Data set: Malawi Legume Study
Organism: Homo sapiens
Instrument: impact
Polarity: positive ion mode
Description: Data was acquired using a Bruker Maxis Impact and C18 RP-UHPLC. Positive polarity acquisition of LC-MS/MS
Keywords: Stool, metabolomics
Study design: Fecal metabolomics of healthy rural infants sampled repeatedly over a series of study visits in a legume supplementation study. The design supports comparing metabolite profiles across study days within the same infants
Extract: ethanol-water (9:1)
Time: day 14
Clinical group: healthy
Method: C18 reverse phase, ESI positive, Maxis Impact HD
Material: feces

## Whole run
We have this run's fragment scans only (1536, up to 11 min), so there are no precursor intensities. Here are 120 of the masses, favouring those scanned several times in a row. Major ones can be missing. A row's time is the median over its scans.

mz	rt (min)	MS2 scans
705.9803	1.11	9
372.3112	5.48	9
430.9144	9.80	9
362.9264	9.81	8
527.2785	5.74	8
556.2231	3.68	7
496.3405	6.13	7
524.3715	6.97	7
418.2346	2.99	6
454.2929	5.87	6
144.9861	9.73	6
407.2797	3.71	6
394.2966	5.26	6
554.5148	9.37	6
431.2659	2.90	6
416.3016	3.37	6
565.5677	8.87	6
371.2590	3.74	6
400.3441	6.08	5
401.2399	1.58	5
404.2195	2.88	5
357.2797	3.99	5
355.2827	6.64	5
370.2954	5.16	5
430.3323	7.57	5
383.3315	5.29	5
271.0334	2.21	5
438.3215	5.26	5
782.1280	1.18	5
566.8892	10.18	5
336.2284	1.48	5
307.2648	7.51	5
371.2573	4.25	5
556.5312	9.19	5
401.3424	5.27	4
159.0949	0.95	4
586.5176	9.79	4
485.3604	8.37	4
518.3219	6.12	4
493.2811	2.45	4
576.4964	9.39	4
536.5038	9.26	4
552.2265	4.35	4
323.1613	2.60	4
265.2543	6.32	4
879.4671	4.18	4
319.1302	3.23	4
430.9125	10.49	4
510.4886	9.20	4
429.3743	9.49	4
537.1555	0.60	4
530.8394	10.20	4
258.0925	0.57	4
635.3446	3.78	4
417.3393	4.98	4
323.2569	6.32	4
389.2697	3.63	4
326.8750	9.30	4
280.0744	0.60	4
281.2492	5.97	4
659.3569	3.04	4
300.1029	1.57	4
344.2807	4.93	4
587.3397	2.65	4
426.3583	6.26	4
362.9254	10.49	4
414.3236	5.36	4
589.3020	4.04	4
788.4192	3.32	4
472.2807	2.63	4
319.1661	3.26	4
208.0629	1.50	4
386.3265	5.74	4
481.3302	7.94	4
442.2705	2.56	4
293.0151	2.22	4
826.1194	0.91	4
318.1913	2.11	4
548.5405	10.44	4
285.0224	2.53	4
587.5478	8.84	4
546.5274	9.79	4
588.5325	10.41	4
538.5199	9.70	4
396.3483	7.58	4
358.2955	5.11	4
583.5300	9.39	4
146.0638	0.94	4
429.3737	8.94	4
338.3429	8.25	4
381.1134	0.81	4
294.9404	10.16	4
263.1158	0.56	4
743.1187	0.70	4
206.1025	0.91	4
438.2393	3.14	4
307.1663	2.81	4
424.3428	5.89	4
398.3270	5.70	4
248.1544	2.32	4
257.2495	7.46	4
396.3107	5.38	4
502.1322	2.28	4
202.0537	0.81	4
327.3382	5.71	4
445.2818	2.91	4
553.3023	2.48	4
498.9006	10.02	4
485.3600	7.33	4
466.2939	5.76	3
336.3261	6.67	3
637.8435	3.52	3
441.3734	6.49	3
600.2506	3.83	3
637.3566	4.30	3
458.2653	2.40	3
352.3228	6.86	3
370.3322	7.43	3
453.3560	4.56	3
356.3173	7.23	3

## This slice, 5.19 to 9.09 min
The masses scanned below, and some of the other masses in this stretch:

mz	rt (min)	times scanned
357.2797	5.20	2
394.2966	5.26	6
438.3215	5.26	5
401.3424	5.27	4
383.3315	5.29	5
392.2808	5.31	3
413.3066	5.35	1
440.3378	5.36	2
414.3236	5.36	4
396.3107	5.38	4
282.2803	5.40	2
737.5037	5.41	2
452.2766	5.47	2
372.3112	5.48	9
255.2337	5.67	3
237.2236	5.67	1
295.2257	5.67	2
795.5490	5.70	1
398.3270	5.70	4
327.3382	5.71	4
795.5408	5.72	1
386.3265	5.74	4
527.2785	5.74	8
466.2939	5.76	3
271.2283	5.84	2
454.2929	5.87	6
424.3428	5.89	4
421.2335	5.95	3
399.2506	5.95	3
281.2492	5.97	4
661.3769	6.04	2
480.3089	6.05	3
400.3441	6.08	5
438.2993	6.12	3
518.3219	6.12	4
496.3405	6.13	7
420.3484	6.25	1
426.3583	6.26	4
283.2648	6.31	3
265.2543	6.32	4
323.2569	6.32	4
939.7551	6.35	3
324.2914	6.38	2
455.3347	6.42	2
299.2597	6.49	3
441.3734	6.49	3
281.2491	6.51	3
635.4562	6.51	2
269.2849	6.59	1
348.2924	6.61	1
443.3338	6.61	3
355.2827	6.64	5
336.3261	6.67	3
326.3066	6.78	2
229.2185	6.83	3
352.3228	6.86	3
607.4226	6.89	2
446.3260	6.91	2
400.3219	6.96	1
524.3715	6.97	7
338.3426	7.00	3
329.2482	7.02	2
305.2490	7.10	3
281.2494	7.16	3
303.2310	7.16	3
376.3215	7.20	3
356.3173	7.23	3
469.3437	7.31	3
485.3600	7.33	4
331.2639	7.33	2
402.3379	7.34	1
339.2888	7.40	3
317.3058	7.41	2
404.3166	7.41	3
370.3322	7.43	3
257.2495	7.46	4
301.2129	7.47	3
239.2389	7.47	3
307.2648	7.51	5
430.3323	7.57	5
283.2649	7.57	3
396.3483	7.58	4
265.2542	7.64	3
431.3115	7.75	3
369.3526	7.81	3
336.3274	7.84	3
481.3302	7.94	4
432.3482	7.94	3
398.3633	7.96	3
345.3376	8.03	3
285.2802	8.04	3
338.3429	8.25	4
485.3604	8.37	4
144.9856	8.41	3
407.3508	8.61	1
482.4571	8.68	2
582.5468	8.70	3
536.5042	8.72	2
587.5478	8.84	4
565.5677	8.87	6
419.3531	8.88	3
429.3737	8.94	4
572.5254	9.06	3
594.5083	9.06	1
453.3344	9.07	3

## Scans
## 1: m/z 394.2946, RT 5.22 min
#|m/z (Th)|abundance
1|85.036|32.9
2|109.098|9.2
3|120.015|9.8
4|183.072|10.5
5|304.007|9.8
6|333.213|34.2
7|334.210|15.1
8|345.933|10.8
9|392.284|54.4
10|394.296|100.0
Ion formula probably C23H40NO4+. A better scan would help confirm this.

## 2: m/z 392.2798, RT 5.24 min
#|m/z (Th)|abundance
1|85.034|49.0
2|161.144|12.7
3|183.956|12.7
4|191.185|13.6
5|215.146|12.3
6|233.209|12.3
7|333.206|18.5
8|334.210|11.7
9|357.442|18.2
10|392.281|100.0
Ion formula probably C23H38NO4+. A better scan would help confirm this. Much of the strong signal is not assigned to this ion.

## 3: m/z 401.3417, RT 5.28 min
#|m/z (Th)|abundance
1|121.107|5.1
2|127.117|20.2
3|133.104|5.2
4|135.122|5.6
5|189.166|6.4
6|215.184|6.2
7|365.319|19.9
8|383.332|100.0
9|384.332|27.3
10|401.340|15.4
Likely formula C27H44O2 ([M+H]+, ion C27H45O2+). Estimated probability 0.82. Class: Steroids and steroid derivatives.
Fragment ions: m/z 401.340 C27H45O2+ (precursor) | m/z 383.332 C27H43O+ (H2O lost) | m/z 365.319 C27H41+ (2 H2O lost)
Ranked candidates: alfacalcidol, C=C1C(=CC=C2CCCC3(C)C2CCC3C(C)CCCC(C)C)CC(O)CC1O as [M+H]+, p=25% | cholesta-5,7-dien-3beta,25-diol, CC(CCCC(C)(C)O)C1CCC2C3=CC=C4CC(O)CCC4(C)C3CCC21C as [M+H]+, p=13% | 3beta-hydroxy-5-cholesten-26-al, CC(C=O)CCCC(C)C1CCC2C3CC=C4CC(O)CCC4(C)C3CCC12C as [M+H]+, p=9% | 25-epoxycholesterol, CC(CCC1OC1(C)C)C1CCC2C3CC=C4CC(O)CCC4(C)C3CCC12C as [M+H]+, p=9% | 7alpha,25-dihydroxycholesterol, CC(CCCC(C)(C)O)C1CCC2C3C(O)C=C4CC(O)CCC4(C)C3CCC12C as [M+H-H2O]+, p=8% | none of these, p=36%

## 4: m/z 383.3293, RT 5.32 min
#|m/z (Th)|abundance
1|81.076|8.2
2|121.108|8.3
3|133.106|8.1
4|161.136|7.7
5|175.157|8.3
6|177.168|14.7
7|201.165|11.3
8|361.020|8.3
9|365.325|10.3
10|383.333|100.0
Comes out with scan 3, and the two masses fit one molecule, C27H44O2, as [M+H]+ there and [M+H-H2O]+ here. So this ion is probably C27H43O+.

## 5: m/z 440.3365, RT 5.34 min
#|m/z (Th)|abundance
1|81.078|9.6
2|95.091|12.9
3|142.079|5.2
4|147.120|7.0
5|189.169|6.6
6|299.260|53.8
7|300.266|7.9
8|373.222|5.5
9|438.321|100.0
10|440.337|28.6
Ion formula probably C25H46NO5+.

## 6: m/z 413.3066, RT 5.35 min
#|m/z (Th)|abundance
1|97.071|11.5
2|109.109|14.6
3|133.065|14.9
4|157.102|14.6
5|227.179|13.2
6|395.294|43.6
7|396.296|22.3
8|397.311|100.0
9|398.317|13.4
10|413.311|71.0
Mass differences fit H2O to 395.294. Low-mass fragments fit 157.102 C12H13+.

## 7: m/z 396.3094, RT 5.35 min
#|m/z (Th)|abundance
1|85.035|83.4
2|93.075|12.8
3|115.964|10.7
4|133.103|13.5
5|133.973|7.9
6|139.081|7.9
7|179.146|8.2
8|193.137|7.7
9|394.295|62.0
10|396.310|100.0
Ion formula probably C23H42NO4+. A better scan would help confirm this.

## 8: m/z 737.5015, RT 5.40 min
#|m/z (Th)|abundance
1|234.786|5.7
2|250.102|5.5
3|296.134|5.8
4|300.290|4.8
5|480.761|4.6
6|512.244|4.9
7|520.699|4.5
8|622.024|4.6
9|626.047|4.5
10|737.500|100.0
Ion formula probably C36H74NaO13+. This ion alone may not settle the call.

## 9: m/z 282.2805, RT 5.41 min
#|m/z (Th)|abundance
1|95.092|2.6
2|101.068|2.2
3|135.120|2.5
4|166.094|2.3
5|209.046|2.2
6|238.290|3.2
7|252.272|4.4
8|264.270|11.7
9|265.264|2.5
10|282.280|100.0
Ion formula probably C18H36NO+.

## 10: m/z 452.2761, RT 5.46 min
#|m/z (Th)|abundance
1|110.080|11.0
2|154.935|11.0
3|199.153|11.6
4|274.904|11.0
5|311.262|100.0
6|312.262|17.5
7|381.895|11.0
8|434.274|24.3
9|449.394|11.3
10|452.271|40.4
Ion formula probably C21H43NO7P+. Much of the strong signal is not assigned to this ion.

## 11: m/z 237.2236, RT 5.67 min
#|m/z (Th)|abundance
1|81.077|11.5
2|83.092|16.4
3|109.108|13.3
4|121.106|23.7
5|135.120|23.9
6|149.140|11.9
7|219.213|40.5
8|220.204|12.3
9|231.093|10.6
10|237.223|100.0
Ion formula probably C16H29O+. A better scan would help confirm this.

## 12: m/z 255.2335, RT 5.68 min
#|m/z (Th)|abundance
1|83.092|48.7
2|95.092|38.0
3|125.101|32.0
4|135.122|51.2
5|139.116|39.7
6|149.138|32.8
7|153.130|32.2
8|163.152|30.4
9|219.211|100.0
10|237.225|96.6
Ion formula probably C16H31O2+. Much of the strong signal is not assigned to this ion.

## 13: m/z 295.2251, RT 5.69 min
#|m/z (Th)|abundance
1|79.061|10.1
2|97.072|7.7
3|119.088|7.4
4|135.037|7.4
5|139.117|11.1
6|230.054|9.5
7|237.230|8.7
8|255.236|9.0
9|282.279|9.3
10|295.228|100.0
Ion formula probably C18H31O3+. A better scan would help confirm this.

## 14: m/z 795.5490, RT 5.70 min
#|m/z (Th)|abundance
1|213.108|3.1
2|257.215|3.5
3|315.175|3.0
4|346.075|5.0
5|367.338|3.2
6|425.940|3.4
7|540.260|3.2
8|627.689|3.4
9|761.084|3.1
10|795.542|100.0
Ion formula probably C39H80NaO14+. This ion alone may not settle the call.

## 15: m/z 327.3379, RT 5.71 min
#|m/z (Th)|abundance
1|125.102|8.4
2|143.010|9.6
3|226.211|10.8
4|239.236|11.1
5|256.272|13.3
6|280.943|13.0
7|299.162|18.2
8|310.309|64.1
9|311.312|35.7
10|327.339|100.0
Ion formula probably C20H43N2O+.

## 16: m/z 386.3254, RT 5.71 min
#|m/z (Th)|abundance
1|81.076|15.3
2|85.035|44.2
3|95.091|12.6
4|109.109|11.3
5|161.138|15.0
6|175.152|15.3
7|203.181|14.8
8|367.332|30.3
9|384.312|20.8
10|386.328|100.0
Ion formula probably C22H44NO4+. A better scan would help confirm this.

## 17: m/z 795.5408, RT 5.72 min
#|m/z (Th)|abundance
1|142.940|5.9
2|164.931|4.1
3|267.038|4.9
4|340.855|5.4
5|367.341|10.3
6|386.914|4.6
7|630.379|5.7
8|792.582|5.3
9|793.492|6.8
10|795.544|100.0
Ion formula probably C39H80NaO14+. This ion alone may not settle the call.

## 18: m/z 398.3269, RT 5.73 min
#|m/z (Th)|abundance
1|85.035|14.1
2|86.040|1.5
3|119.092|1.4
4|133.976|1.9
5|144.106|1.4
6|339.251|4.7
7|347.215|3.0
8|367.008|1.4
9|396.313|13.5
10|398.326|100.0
Ion formula probably C23H44NO4+. A better scan would help confirm this.

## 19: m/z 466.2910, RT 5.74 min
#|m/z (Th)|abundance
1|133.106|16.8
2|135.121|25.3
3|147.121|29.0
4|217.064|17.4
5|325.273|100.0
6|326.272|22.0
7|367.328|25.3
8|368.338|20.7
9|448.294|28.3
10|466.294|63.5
The ion is C22H45NO7P+. A better scan would help confirm this.

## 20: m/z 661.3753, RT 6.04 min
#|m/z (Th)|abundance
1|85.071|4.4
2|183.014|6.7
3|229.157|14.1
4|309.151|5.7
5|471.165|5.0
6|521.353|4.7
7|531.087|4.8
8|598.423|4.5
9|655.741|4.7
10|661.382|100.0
Unassigned.

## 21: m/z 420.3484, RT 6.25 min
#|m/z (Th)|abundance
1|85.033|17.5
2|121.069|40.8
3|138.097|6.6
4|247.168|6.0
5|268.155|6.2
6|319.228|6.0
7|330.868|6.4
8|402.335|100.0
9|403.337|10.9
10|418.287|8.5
Likely formula C26H45NO3 ([M+H]+, ion C26H46NO3+). Estimated probability 0.94.
Fragment ions: m/z 402.335 C26H44NO2+ (H2O lost) | m/z 319.228 C20H31O3+ (C6H15N lost) | m/z 247.168 C16H23O2+ (C10H23NO lost)

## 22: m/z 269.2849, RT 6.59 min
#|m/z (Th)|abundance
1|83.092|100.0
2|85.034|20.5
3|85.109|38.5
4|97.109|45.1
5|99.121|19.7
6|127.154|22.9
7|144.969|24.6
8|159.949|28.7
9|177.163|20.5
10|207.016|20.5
Ion formula probably C18H37O+. A better scan would help confirm this. Much of the strong signal is not assigned to this ion.

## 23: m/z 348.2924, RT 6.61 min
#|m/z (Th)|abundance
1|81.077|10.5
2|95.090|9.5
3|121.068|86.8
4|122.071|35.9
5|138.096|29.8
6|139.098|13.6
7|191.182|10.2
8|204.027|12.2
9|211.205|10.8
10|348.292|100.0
Ion formula probably C22H38NO2+. Much of the strong signal is not assigned to this ion.

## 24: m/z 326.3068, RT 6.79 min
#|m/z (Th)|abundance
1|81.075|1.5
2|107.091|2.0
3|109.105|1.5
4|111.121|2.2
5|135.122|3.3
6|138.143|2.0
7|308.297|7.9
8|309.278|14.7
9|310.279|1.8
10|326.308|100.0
The ion is C20H40NO2+. Estimated probability 1.00.
Fragment ions: m/z 326.308 C20H40NO2+ (precursor) | m/z 309.278 C20H37O2+ (NH3 lost) | m/z 308.297 C20H38NO+ (H2O lost)

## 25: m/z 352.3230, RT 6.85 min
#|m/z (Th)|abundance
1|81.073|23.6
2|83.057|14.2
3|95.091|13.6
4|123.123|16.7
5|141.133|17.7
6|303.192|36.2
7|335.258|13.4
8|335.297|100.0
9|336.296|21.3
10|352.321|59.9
Ion formula probably C22H42NO2+. A better scan would help confirm this.

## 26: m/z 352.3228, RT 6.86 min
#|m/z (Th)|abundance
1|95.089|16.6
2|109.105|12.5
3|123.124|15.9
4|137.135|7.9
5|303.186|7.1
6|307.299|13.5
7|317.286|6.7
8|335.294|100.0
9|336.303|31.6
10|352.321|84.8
Ion formula probably C22H42NO2+. Estimated probability 0.83.
Fragment ions: m/z 352.321 C22H42NO2+ (precursor) | m/z 335.294 C22H39O2+ (NH3 lost) | m/z 317.286 C22H37O+ (H2O + NH3 lost) | m/z 307.299 C21H39O+ (CH3NO lost)

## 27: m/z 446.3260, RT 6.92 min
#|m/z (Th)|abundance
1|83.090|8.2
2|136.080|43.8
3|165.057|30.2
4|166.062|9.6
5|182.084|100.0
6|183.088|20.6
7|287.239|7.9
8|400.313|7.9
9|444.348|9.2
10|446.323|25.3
The ion is C27H44NO4+. A better scan would help confirm this. Much of the strong signal is not assigned to this ion.

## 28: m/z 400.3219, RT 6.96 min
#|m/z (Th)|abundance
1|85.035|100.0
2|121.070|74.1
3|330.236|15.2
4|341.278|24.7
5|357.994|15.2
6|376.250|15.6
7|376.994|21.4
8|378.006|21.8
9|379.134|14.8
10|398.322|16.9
Ion formula probably C26H42NO2+. A better scan would help confirm this.

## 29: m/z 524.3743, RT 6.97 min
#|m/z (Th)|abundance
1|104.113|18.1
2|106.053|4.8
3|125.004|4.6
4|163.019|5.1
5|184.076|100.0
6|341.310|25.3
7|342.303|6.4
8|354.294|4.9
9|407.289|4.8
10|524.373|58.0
Ion formula probably C26H55NO7P+. Estimated probability 0.87. Class: Glycerophospholipids.
Fragment ions: m/z 524.373 C26H55NO7P+ (precursor) | m/z 407.289 C21H44O5P+ (C5H11NO2 lost) | m/z 342.303 C20H40NO3+ (C6H15O4P lost) | m/z 184.076 C12H10NO+

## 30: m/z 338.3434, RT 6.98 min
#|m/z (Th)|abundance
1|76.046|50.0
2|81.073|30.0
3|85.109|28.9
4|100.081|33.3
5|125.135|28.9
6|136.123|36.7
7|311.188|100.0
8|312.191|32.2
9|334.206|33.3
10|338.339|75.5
Ion formula probably C22H44NO+. A better scan would help confirm this.

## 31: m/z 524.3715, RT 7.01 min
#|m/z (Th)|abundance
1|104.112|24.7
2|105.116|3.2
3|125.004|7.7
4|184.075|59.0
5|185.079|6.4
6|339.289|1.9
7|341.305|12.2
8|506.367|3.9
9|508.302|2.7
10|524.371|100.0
The ion is C26H55NO7P+. Estimated probability 0.97. Class: Glycerophospholipids. A better scan would help confirm this.
Fragment ions: m/z 524.371 C26H55NO7P+ (precursor) | m/z 341.305 C21H41O3+ (C5H14NO4P lost) | m/z 184.075 C12H10NO+

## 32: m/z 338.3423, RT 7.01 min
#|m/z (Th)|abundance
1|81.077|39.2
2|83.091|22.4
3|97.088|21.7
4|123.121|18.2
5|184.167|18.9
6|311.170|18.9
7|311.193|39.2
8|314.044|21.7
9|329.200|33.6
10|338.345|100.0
Ion formula probably C22H44NO+. A better scan would help confirm this.

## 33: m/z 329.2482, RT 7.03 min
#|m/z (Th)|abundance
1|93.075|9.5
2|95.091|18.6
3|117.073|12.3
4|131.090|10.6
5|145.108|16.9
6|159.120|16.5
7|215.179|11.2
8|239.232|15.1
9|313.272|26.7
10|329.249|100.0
Ion formula probably C22H33O2+. Much of the strong signal is not assigned to this ion.

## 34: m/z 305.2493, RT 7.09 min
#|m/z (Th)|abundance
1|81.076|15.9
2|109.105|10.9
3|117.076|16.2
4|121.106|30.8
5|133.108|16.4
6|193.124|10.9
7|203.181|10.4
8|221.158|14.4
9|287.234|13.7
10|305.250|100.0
Ion formula probably C20H33O2+.

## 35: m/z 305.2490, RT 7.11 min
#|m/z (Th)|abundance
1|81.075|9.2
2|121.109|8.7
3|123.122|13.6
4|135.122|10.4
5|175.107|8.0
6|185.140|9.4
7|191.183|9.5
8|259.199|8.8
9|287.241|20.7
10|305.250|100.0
Ion formula probably C20H33O2+.

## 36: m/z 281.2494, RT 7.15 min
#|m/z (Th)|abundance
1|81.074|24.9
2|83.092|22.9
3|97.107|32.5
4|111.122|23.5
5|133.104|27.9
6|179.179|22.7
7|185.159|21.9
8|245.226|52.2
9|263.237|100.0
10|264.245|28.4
The ion is C18H33O2+. Much of the strong signal is not assigned to this ion.

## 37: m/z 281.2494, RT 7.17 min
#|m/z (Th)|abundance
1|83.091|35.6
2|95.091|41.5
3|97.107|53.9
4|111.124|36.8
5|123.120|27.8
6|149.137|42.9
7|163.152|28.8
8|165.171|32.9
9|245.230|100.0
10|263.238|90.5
Ion formula probably C18H33O2+. Much of the strong signal is not assigned to this ion.

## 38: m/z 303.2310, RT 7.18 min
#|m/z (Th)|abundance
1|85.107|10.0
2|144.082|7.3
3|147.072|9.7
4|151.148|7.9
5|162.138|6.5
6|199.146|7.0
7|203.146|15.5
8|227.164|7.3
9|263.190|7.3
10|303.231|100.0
Ion formula probably C18H32NaO2+. A better scan would help confirm this.

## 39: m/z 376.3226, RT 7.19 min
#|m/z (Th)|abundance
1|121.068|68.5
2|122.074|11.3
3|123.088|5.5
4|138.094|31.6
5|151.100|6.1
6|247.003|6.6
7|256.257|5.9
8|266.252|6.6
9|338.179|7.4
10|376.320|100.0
Ion formula probably C24H42NO2+.

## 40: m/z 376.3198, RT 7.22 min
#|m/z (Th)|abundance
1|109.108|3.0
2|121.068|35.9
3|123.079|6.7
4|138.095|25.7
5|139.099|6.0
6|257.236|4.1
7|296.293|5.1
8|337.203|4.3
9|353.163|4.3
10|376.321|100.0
Ion formula probably C24H42NO2+.

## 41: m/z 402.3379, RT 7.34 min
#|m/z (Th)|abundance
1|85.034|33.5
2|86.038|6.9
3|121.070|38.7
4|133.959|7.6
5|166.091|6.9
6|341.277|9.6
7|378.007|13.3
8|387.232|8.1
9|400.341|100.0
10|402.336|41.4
Ion formula probably C26H44NO2+. A better scan would help confirm this. Much of the strong signal is not assigned to this ion.

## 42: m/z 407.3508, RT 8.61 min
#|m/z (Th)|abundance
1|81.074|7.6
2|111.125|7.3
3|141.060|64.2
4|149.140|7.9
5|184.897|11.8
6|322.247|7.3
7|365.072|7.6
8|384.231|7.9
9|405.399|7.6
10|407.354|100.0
Low-mass fragments fit 149.140 C5H17N4O+.

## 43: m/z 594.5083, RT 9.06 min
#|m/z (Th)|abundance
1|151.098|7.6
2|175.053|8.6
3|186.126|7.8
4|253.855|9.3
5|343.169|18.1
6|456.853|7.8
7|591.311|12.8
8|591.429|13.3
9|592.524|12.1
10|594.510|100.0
Ion formula probably C36H68NO5+. A better scan would help confirm this.

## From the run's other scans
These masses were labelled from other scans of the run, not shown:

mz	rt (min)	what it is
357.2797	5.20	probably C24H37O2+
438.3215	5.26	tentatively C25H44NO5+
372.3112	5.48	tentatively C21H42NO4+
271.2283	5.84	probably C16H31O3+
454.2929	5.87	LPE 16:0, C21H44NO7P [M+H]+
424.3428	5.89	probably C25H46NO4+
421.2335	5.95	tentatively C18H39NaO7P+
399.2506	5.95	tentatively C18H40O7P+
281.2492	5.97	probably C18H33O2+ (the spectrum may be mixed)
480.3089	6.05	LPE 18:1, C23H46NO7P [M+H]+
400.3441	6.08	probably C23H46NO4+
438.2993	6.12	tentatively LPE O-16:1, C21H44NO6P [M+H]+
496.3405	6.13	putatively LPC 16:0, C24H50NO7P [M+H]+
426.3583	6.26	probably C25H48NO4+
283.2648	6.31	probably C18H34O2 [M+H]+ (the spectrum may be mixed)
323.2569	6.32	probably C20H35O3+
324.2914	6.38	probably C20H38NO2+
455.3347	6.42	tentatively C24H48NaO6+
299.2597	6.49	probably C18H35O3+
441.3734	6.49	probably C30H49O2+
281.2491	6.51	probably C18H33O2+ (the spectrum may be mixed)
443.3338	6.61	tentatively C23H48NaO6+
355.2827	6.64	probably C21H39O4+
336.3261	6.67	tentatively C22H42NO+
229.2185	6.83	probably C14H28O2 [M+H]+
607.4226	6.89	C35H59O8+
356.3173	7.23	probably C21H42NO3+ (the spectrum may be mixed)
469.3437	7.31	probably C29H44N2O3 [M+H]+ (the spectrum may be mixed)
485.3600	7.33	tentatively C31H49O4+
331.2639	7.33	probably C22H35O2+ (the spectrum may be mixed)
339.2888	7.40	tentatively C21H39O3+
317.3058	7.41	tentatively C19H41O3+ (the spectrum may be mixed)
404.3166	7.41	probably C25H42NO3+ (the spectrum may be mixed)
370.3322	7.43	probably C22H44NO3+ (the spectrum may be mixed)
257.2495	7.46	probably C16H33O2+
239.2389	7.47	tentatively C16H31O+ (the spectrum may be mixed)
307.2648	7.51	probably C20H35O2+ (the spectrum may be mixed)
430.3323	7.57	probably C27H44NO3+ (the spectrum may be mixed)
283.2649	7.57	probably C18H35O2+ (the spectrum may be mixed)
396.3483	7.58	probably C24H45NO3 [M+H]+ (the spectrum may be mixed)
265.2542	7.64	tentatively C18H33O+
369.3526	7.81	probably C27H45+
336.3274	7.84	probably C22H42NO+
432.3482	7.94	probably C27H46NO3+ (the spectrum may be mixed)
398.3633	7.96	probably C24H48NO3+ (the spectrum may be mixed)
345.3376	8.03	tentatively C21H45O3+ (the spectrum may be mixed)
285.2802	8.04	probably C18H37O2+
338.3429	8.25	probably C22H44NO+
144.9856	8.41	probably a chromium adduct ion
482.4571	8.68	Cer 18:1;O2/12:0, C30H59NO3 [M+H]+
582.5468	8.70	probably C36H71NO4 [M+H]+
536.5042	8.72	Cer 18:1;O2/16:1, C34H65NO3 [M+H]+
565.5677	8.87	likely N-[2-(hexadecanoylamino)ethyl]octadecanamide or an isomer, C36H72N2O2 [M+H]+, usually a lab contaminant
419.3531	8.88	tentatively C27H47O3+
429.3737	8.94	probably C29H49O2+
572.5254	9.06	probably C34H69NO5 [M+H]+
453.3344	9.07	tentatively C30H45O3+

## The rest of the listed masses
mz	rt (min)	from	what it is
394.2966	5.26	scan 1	tentatively C23H40NO4+
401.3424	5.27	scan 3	probably C27H44O2 [M+H]+
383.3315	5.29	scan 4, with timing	probably [M+H-H2O]+ of the molecule that gives 401.3424 (C27H44O2)
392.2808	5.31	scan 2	tentatively C23H38NO4+ (the spectrum may be mixed)
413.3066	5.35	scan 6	no label
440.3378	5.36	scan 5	tentatively C25H46NO5+
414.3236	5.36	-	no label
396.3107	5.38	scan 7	tentatively C23H42NO4+
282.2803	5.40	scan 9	tentatively C18H36NO+
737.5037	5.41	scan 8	tentatively C36H74NaO13+
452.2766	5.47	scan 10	tentatively C21H43NO7P+ (the spectrum may be mixed)
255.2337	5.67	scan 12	tentatively C16H31O2+ (the spectrum may be mixed)
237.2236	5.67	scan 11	tentatively C16H29O+
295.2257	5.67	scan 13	tentatively C18H31O3+
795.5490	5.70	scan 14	tentatively C39H80NaO14+
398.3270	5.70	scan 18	tentatively C23H44NO4+
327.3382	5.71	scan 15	tentatively C20H43N2O+
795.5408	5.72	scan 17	tentatively C39H80NaO14+
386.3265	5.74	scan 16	tentatively C22H44NO4+
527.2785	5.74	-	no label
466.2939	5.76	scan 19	probably C22H45NO7P+
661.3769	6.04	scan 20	no label
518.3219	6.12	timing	probably [M+Na]+ of the molecule that gives 496.3405 (putatively LPC 16:0)
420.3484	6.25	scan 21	probably C26H45NO3 [M+H]+
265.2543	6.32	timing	probably [M+H-H2O]+ of the molecule that gives 283.2648 (C18H34O2)
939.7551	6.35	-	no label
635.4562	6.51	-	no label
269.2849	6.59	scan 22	tentatively C18H37O+ (the spectrum may be mixed)
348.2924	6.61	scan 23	tentatively C22H38NO2+ (the spectrum may be mixed)
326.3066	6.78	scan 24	C20H40NO2+
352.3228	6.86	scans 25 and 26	tentatively C22H42NO2+
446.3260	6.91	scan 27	probably C27H44NO4+ (the spectrum may be mixed)
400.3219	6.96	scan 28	tentatively C26H42NO2+
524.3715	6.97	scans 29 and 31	tentatively C26H55NO7P+
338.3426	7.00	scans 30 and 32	tentatively C22H44NO+
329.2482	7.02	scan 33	tentatively C22H33O2+ (the spectrum may be mixed)
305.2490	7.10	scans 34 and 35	tentatively C20H33O2+
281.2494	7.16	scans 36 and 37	probably C18H33O2+ (the spectrum may be mixed)
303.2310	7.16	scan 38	tentatively C18H32NaO2+
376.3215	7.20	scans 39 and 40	tentatively C24H42NO2+
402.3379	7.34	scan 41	tentatively C26H44NO2+ (the spectrum may be mixed)
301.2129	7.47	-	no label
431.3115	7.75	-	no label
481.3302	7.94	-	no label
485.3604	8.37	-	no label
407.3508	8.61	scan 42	no label
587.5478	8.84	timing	probably [M+Na]+ of the molecule that gives 565.5677 (likely N-[2-(hexadecanoylamino)ethyl]octadecanamide or an isomer), usually a lab contaminant
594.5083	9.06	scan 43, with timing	tentatively C36H68NO5+, though it may just be [M+Na]+ of the molecule that gives 572.5254 (C34H69NO5)

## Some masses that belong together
- At 5.27 min, 2 masses probably come from one molecule, C27H44O2: 401.3424 [M+H]+ and 383.3315 [M+H-H2O]+.
- At 6.13 min, 2 masses probably come from one molecule, putatively LPC 16:0 (C24H50NO7P): 496.3405 [M+H]+ and 518.3219 [M+Na]+.
- At 6.31 min, 2 masses probably come from one molecule, C18H34O2: 283.2648 [M+H]+ and 265.2543 [M+H-H2O]+.
- At 8.87 min, 2 masses probably come from one molecule, likely N-[2-(hexadecanoylamino)ethyl]octadecanamide or an isomer (C36H72N2O2), usually a lab contaminant: 565.5677 [M+H]+ and 587.5478 [M+Na]+.